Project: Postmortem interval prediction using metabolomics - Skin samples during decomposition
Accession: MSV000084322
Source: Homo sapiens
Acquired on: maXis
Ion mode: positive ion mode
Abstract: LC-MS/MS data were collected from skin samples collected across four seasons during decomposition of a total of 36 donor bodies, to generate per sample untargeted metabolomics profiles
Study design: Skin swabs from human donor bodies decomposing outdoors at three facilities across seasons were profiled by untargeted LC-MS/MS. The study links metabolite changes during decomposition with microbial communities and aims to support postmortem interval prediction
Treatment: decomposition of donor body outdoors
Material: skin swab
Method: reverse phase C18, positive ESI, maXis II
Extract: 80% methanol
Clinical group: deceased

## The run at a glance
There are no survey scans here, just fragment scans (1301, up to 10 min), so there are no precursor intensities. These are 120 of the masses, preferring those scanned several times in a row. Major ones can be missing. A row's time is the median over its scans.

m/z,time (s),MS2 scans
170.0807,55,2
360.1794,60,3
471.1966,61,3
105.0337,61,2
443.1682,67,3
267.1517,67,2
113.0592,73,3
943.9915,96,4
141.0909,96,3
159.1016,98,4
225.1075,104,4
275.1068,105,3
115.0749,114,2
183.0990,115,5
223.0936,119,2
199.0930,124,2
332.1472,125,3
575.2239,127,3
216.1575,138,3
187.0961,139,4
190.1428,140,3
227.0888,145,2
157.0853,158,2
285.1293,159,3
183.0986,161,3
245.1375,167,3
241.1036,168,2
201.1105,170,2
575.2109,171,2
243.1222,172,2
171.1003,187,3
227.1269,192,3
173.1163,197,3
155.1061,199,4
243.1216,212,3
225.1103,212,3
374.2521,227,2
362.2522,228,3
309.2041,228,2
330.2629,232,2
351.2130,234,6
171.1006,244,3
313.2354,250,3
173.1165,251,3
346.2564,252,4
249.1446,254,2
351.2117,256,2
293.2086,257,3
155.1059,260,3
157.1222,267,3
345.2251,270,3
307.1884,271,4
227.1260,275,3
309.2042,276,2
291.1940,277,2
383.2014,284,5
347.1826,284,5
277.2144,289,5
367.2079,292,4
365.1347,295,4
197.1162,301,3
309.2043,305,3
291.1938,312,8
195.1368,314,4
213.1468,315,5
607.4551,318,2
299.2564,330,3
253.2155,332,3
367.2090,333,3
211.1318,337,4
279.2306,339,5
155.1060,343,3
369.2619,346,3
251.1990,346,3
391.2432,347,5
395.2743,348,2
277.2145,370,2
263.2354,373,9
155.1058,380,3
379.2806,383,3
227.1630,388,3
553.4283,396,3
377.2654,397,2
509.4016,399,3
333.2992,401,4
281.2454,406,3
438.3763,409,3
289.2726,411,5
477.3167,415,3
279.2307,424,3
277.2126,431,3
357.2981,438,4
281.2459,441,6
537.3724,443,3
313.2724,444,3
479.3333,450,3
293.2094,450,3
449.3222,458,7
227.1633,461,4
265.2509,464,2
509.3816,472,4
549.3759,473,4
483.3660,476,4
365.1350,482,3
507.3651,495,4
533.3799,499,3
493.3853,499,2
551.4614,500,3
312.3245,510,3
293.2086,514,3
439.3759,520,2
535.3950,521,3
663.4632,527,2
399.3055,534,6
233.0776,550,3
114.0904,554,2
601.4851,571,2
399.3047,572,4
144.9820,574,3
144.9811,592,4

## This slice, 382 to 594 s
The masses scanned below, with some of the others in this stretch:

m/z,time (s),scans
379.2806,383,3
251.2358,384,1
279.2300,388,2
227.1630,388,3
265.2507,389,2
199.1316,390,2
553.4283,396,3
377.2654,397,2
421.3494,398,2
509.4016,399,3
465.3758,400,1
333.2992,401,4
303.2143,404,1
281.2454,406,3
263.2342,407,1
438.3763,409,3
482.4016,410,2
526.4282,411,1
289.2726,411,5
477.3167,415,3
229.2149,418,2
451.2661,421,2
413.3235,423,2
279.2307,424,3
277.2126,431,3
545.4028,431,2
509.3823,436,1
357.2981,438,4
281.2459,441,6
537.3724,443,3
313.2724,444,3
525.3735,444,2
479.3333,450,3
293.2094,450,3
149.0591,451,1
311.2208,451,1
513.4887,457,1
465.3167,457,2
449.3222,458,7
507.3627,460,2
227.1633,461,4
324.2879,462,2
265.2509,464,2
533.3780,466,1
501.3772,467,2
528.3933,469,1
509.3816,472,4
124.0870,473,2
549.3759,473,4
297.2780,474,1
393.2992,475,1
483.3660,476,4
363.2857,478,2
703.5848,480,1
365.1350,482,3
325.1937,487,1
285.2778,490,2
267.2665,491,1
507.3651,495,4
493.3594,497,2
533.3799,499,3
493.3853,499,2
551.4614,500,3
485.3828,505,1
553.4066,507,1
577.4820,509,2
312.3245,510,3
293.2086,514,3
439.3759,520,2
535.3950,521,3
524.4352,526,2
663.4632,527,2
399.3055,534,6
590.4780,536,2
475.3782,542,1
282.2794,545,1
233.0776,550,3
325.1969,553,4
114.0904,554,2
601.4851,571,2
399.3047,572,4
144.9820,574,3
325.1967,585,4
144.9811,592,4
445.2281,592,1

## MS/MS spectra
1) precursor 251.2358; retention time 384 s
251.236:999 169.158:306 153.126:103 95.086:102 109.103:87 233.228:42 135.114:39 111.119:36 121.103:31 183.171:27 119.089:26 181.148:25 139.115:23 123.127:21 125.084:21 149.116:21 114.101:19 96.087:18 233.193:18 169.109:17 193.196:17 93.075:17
Ion formula C17H31O+; adduct and structure open.
Fragment ions: 251.236 C17H31O+ precursor; 233.228 C17H29+ (loss of H2O); 193.196 C14H25+ (loss of C3H6O); 169.158 C11H21O+ (loss of C6H10); 153.126 C10H17O+ (loss of C7H14); 121.103 C9H13+; 109.103 C8H13+; 95.086 C7H11+

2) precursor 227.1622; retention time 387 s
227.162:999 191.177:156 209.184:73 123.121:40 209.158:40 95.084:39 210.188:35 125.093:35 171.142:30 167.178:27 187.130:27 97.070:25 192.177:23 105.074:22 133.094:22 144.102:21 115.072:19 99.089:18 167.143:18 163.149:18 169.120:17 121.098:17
Ion formula probably C13H23O3+. This scan alone may not settle the call.

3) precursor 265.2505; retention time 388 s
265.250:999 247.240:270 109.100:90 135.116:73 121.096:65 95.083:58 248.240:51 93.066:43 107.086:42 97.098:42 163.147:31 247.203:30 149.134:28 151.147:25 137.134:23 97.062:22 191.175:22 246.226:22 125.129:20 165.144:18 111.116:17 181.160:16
Ion formula C18H33O+; adduct and structure open.
Fragment ions: 265.250 C18H33O+ precursor; 247.240 C18H31+ (loss of H2O); 181.160 C12H21O+ (loss of C6H12); 163.147 C12H19+; 151.147 C11H19+; 149.134 C11H17+; 137.134 C10H17+; 135.116 C10H15+; 111.116 C8H15+; 109.100 C8H13+; 107.086 C8H11+

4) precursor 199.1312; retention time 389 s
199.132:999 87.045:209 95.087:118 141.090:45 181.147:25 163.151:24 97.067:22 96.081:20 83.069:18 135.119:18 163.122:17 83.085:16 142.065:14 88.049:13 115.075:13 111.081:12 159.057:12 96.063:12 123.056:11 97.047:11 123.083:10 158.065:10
Ion formula probably C11H19O3+.
Fragment ions: 199.132 C11H19O3+ precursor; 141.090 C8H13O2+ (loss of C3H6O); 115.075 C6H11O2+ (loss of C5H8O); 111.081 C7H11O+ (loss of C4H8O2); 95.087 C7H11+; 87.045 C4H7O2+; 83.085 C6H11+

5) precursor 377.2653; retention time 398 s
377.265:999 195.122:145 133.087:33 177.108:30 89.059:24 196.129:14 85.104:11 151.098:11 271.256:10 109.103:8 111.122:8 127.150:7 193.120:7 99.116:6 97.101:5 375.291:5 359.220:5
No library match. No confident formula. By mass alone: 109.103 C8H13+, 89.059 C4H9O2+. Possible markers: 89.059 (polyethylene glycol unit).

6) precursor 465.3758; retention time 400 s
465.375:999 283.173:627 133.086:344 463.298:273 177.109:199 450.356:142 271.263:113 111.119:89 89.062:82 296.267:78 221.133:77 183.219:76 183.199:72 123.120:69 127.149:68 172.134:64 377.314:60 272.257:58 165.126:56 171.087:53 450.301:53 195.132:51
C25H53O7+; most likely C25H52O7 as [M+H]+. No structure assigned. This scan alone may not settle the call.
Ranked candidates for C25H52O7 [M+H]+: CCCCCCCCCCCCCOCCOCCOCCOCCOCCOCCO, p=0.22; CCCCCCCCOCCOCCOCCOCCOCCOCCOCCCCC, p=0.06; CCCCCCCOCCOCCOCCOCCOCCOCCOCCCCCC, p=0.06; CCCCCCCC(CCCCC)OCCOCCOCCOCCOCCOCCO, p=0.03; not listed, p=0.63
Fragment ions: 465.375 C25H53O7+ precursor; 283.173 C12H27O7+; 271.263 C17H35O2+; 165.126 C11H17O+; 127.149 C9H19+; 111.119 C8H15+

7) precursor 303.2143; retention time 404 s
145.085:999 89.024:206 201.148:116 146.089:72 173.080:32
C16H31O5+; most likely C16H30O5 as [M+H]+. No structure assigned. Class: Fatty Acyls.
Ranked candidates for C16H30O5 [M+H]+: dibutyl 2-butoxybutanedioate, CCCCOC(=O)CC(OCCCC)C(=O)OCCCC, p=0.50; bis(2-methylpropyl) 2-(2-methylpropoxy)butanedioate, CC(C)COC(=O)CC(OCC(C)C)C(=O)OCC(C)C, p=0.15; not listed, p=0.35
Fragment ions: 201.148 C11H21O3+; 145.085 C7H13O3+; 89.024 C3H5O3+

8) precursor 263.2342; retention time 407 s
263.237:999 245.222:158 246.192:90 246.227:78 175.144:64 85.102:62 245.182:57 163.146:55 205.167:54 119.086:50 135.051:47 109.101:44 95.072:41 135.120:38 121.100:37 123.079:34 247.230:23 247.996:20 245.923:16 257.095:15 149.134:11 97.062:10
Ion formula C18H31O+; adduct and structure open. This scan alone may not settle the call.

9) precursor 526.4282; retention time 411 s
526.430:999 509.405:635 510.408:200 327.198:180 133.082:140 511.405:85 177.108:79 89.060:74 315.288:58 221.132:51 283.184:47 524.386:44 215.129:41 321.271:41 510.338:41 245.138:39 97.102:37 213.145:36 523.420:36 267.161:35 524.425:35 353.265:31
C27H60NO8+; most likely C27H56O8 as [M+NH4]+. No structure assigned.
Ranked candidates for C27H56O8 [M+NH4]+: CC(C)CCCCCCCCCCOCCOCCOCCOCCOCCOCCOCCO, p=0.15; CCCCCCCCCCCCCOCCOCCOCCOCCOCCOCCOCCO, p=0.13; not listed, p=0.72
Fragment ions: 526.430 C27H60NO8+ precursor; 509.405 C27H57O8+ (loss of NH3); 327.198 C14H31O8+; 267.161 C15H23O4+; 245.138 C12H21O5+; 215.129 C11H19O4+; 97.102 C7H13+

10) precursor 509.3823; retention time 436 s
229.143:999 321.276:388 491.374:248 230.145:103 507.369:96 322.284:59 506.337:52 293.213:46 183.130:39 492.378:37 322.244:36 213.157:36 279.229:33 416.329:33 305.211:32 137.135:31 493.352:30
C30H53O6+; most likely C30H52O6 as [M+H]+. No structure assigned.
Fragment ions: 491.374 C30H51O5+ (loss of H2O); 321.276 C21H37O2+; 293.213 C18H29O3+; 229.143 C12H21O4+

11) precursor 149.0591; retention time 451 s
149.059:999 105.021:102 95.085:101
Ion formula probably C9H9O2+. Possibly formed in the source.

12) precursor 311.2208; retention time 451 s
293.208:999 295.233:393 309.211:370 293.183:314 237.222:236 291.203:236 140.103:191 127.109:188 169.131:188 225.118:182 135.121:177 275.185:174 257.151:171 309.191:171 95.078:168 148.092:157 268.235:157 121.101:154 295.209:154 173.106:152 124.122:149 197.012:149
Ion formula probably C18H31O4+. Some main peaks are unassigned, so the spectrum may be mixed.

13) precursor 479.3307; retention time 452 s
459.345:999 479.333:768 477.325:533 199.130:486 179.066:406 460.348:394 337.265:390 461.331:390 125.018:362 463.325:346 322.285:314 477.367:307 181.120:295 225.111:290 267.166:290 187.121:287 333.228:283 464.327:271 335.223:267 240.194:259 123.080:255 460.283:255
Ion formula probably C26H48NaO6+. This scan alone may not settle the call. Some main peaks are unassigned, so the spectrum may be mixed.

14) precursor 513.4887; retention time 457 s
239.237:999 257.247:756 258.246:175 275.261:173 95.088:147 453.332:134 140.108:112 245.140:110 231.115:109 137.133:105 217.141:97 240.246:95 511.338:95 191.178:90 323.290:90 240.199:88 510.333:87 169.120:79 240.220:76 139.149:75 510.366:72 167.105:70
Ion formula C32H65O4+; adduct and structure open. This scan alone may not settle the call.
Fragment ions: 275.261 C16H35O3+; 257.247 C16H33O2+; 239.237 C16H31O+; 217.141 C11H21O4+; 191.178 C14H23+; 139.149 C10H19+; 137.133 C10H17+

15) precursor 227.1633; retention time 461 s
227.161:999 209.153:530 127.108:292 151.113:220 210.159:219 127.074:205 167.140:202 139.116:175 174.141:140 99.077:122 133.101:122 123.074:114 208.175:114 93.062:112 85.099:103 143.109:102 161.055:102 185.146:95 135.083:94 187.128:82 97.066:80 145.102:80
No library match. No confident formula. Mass differences fit H2O to 209.153.

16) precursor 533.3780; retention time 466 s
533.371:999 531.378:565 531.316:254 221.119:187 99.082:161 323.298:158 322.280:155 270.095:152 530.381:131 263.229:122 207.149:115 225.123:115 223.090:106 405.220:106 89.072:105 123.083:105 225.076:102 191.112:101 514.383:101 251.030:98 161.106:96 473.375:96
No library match. No confident formula. By mass alone: 99.082 C6H11O+, 89.072 C3H9N2O+.

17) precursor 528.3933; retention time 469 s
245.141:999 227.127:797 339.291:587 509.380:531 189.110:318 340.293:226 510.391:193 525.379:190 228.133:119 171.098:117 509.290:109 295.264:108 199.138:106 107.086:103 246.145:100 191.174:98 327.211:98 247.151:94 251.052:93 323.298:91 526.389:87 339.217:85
Ion formula probably C30H55O7+. The selected precursor is its M+1 isotope peak.

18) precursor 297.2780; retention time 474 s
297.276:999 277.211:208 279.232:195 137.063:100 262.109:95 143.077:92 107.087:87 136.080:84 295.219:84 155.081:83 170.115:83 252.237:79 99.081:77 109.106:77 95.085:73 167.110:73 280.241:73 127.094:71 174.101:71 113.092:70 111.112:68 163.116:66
Ion formula probably C19H37O2+. This scan alone may not settle the call.

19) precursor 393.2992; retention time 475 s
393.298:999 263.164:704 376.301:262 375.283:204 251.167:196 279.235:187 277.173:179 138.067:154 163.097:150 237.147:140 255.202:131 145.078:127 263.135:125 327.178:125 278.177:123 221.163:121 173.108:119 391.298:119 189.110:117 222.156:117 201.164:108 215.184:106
Ion formula probably C24H41O4+. This scan alone may not settle the call.

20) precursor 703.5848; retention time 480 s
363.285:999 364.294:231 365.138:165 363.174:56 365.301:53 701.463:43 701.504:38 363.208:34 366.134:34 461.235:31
Ion formula C44H79O6+; adduct and structure open. This scan alone may not settle the call. Some main peaks are unassigned, so the spectrum may be mixed.

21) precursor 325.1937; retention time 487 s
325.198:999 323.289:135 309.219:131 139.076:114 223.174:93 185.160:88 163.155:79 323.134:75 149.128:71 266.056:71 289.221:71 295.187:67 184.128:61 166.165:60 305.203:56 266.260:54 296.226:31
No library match. No confident formula. Mass differences fit HCl to 289.221. By mass alone: 163.155 C6H19N4O+.

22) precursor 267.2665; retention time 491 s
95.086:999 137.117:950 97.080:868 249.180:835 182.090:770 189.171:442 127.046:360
Ion formula probably C18H35O+. This scan alone may not settle the call.

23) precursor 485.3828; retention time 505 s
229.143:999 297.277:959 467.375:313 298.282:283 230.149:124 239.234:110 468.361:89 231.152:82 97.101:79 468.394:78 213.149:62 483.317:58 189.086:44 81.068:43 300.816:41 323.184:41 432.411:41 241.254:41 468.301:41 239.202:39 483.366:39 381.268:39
Ion formula probably C28H53O6+. This ion alone may not settle the call.
Fragment ions: 467.375 C28H51O5+ (loss of H2O); 297.277 C19H37O2+; 241.254 C16H33O+; 229.143 C12H21O4+; 213.149 C12H21O3+; 97.101 C7H13+

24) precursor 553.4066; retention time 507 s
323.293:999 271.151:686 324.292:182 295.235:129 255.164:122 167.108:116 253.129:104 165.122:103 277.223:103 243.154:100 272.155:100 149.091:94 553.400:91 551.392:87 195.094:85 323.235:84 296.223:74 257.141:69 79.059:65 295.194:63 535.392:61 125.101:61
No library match. No confident formula. By mass alone: 165.122 C6H17N2O3+, 149.091 C5H13N2O3+.

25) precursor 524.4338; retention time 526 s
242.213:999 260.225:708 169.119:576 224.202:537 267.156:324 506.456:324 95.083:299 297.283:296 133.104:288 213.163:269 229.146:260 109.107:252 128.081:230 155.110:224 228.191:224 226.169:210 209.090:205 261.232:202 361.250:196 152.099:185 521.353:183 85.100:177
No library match. No confident formula. By mass alone: 85.100 C6H13+.

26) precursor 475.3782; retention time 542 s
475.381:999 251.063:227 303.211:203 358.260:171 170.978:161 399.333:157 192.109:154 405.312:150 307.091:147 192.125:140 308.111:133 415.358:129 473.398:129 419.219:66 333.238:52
Ion formula probably C28H52NaO4+. This ion alone may not settle the call.

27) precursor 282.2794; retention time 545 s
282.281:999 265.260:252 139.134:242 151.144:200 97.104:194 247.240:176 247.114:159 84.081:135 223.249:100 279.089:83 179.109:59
Ion formula probably C18H36NO+. This scan alone may not settle the call.

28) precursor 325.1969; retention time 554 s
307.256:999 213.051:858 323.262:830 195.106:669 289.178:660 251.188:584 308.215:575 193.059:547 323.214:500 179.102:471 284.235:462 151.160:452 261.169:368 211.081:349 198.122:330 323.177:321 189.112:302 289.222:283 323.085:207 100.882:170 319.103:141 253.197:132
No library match. No confident formula. Mass differences fit HCl to 289.222, 2 H2O to 289.178.

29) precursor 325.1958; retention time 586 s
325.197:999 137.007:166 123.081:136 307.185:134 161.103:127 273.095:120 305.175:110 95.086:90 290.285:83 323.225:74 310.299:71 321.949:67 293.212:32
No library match. No confident formula. Mass differences fit H2O to 307.185. By mass alone: 95.086 C7H11+.

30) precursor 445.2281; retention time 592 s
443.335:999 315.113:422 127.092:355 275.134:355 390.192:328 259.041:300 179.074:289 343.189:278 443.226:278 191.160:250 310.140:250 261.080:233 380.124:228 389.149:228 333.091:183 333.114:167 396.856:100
Ion formula probably C20H39NaO7P+. This scan alone may not settle the call. Some main peaks are unassigned, so the spectrum may be mixed.

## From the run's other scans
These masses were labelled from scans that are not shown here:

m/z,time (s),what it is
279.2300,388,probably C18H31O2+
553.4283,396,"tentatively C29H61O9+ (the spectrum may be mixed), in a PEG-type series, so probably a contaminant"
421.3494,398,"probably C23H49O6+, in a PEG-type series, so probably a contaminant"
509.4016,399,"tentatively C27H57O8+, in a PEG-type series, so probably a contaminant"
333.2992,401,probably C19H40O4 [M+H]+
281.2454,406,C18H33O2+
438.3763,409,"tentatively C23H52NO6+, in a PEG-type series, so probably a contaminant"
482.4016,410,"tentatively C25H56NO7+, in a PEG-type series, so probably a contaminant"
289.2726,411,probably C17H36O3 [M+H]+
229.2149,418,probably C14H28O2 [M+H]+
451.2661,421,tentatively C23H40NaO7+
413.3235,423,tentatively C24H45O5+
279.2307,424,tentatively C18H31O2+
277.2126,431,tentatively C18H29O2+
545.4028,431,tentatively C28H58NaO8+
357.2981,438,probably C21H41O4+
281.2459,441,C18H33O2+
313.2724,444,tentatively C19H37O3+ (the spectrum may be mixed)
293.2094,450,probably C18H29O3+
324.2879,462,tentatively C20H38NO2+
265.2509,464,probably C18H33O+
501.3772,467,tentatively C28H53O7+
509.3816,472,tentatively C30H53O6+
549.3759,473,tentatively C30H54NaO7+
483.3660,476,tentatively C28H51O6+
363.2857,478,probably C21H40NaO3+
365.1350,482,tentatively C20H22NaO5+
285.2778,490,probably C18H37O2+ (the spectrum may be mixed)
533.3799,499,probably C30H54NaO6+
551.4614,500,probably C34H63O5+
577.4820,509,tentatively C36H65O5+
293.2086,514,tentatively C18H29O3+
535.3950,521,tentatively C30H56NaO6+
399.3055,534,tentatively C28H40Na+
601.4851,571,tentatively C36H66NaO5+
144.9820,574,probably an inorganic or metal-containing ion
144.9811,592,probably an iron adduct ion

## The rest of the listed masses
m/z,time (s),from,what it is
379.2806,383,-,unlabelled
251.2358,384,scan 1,C17H31O+
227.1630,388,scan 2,tentatively C13H23O3+
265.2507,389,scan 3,C18H33O+
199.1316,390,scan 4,tentatively C11H19O3+
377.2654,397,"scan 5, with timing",probably [M+2Na-H]+ of the molecule that gives 333.2992 (C19H40O4)
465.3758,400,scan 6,"probably C25H52O7 [M+H]+, in a PEG-type series, so probably a contaminant"
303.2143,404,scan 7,probably C16H30O5 [M+H]+
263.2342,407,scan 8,probably C18H31O+
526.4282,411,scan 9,"probably C27H56O8 [M+NH4]+, in a PEG-type series, so probably a contaminant"
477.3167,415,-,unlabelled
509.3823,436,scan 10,probably C30H52O6 [M+H]+
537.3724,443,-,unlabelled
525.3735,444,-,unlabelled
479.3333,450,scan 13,tentatively C26H48NaO6+ (the spectrum may be mixed)
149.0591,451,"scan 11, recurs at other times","tentatively C9H9O2+ (perhaps background, or a peak's tail)"
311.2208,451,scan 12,tentatively C18H31O4+ (the spectrum may be mixed)
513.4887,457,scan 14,probably C32H65O4+
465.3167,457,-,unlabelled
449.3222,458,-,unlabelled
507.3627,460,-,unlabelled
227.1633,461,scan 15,unlabelled
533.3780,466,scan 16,unlabelled
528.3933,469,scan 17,perhaps an isotope peak of C30H55O7+
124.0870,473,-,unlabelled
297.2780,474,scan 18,tentatively C19H37O2+
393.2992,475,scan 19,tentatively C24H41O4+
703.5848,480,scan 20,probably C44H79O6+ (the spectrum may be mixed)
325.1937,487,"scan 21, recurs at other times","unlabelled (perhaps background, or a peak's tail)"
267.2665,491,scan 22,tentatively C18H35O+
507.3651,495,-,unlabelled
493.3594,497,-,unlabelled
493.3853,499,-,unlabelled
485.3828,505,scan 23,tentatively C28H53O6+
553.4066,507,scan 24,unlabelled
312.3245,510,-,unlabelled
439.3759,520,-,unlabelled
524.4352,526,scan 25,unlabelled
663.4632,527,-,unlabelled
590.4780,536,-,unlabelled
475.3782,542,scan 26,tentatively C28H52NaO4+
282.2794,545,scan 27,tentatively C18H36NO+
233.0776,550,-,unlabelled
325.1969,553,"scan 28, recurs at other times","unlabelled (perhaps background, or a peak's tail)"
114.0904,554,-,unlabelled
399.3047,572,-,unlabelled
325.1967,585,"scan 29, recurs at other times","unlabelled (perhaps background, or a peak's tail)"
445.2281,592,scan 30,tentatively C20H39NaO7P+ (the spectrum may be mixed)

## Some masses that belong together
- At 401 s, 2 masses probably come from one molecule, C19H40O4: 333.2992 [M+H]+ and 377.2654 [M+2Na-H]+.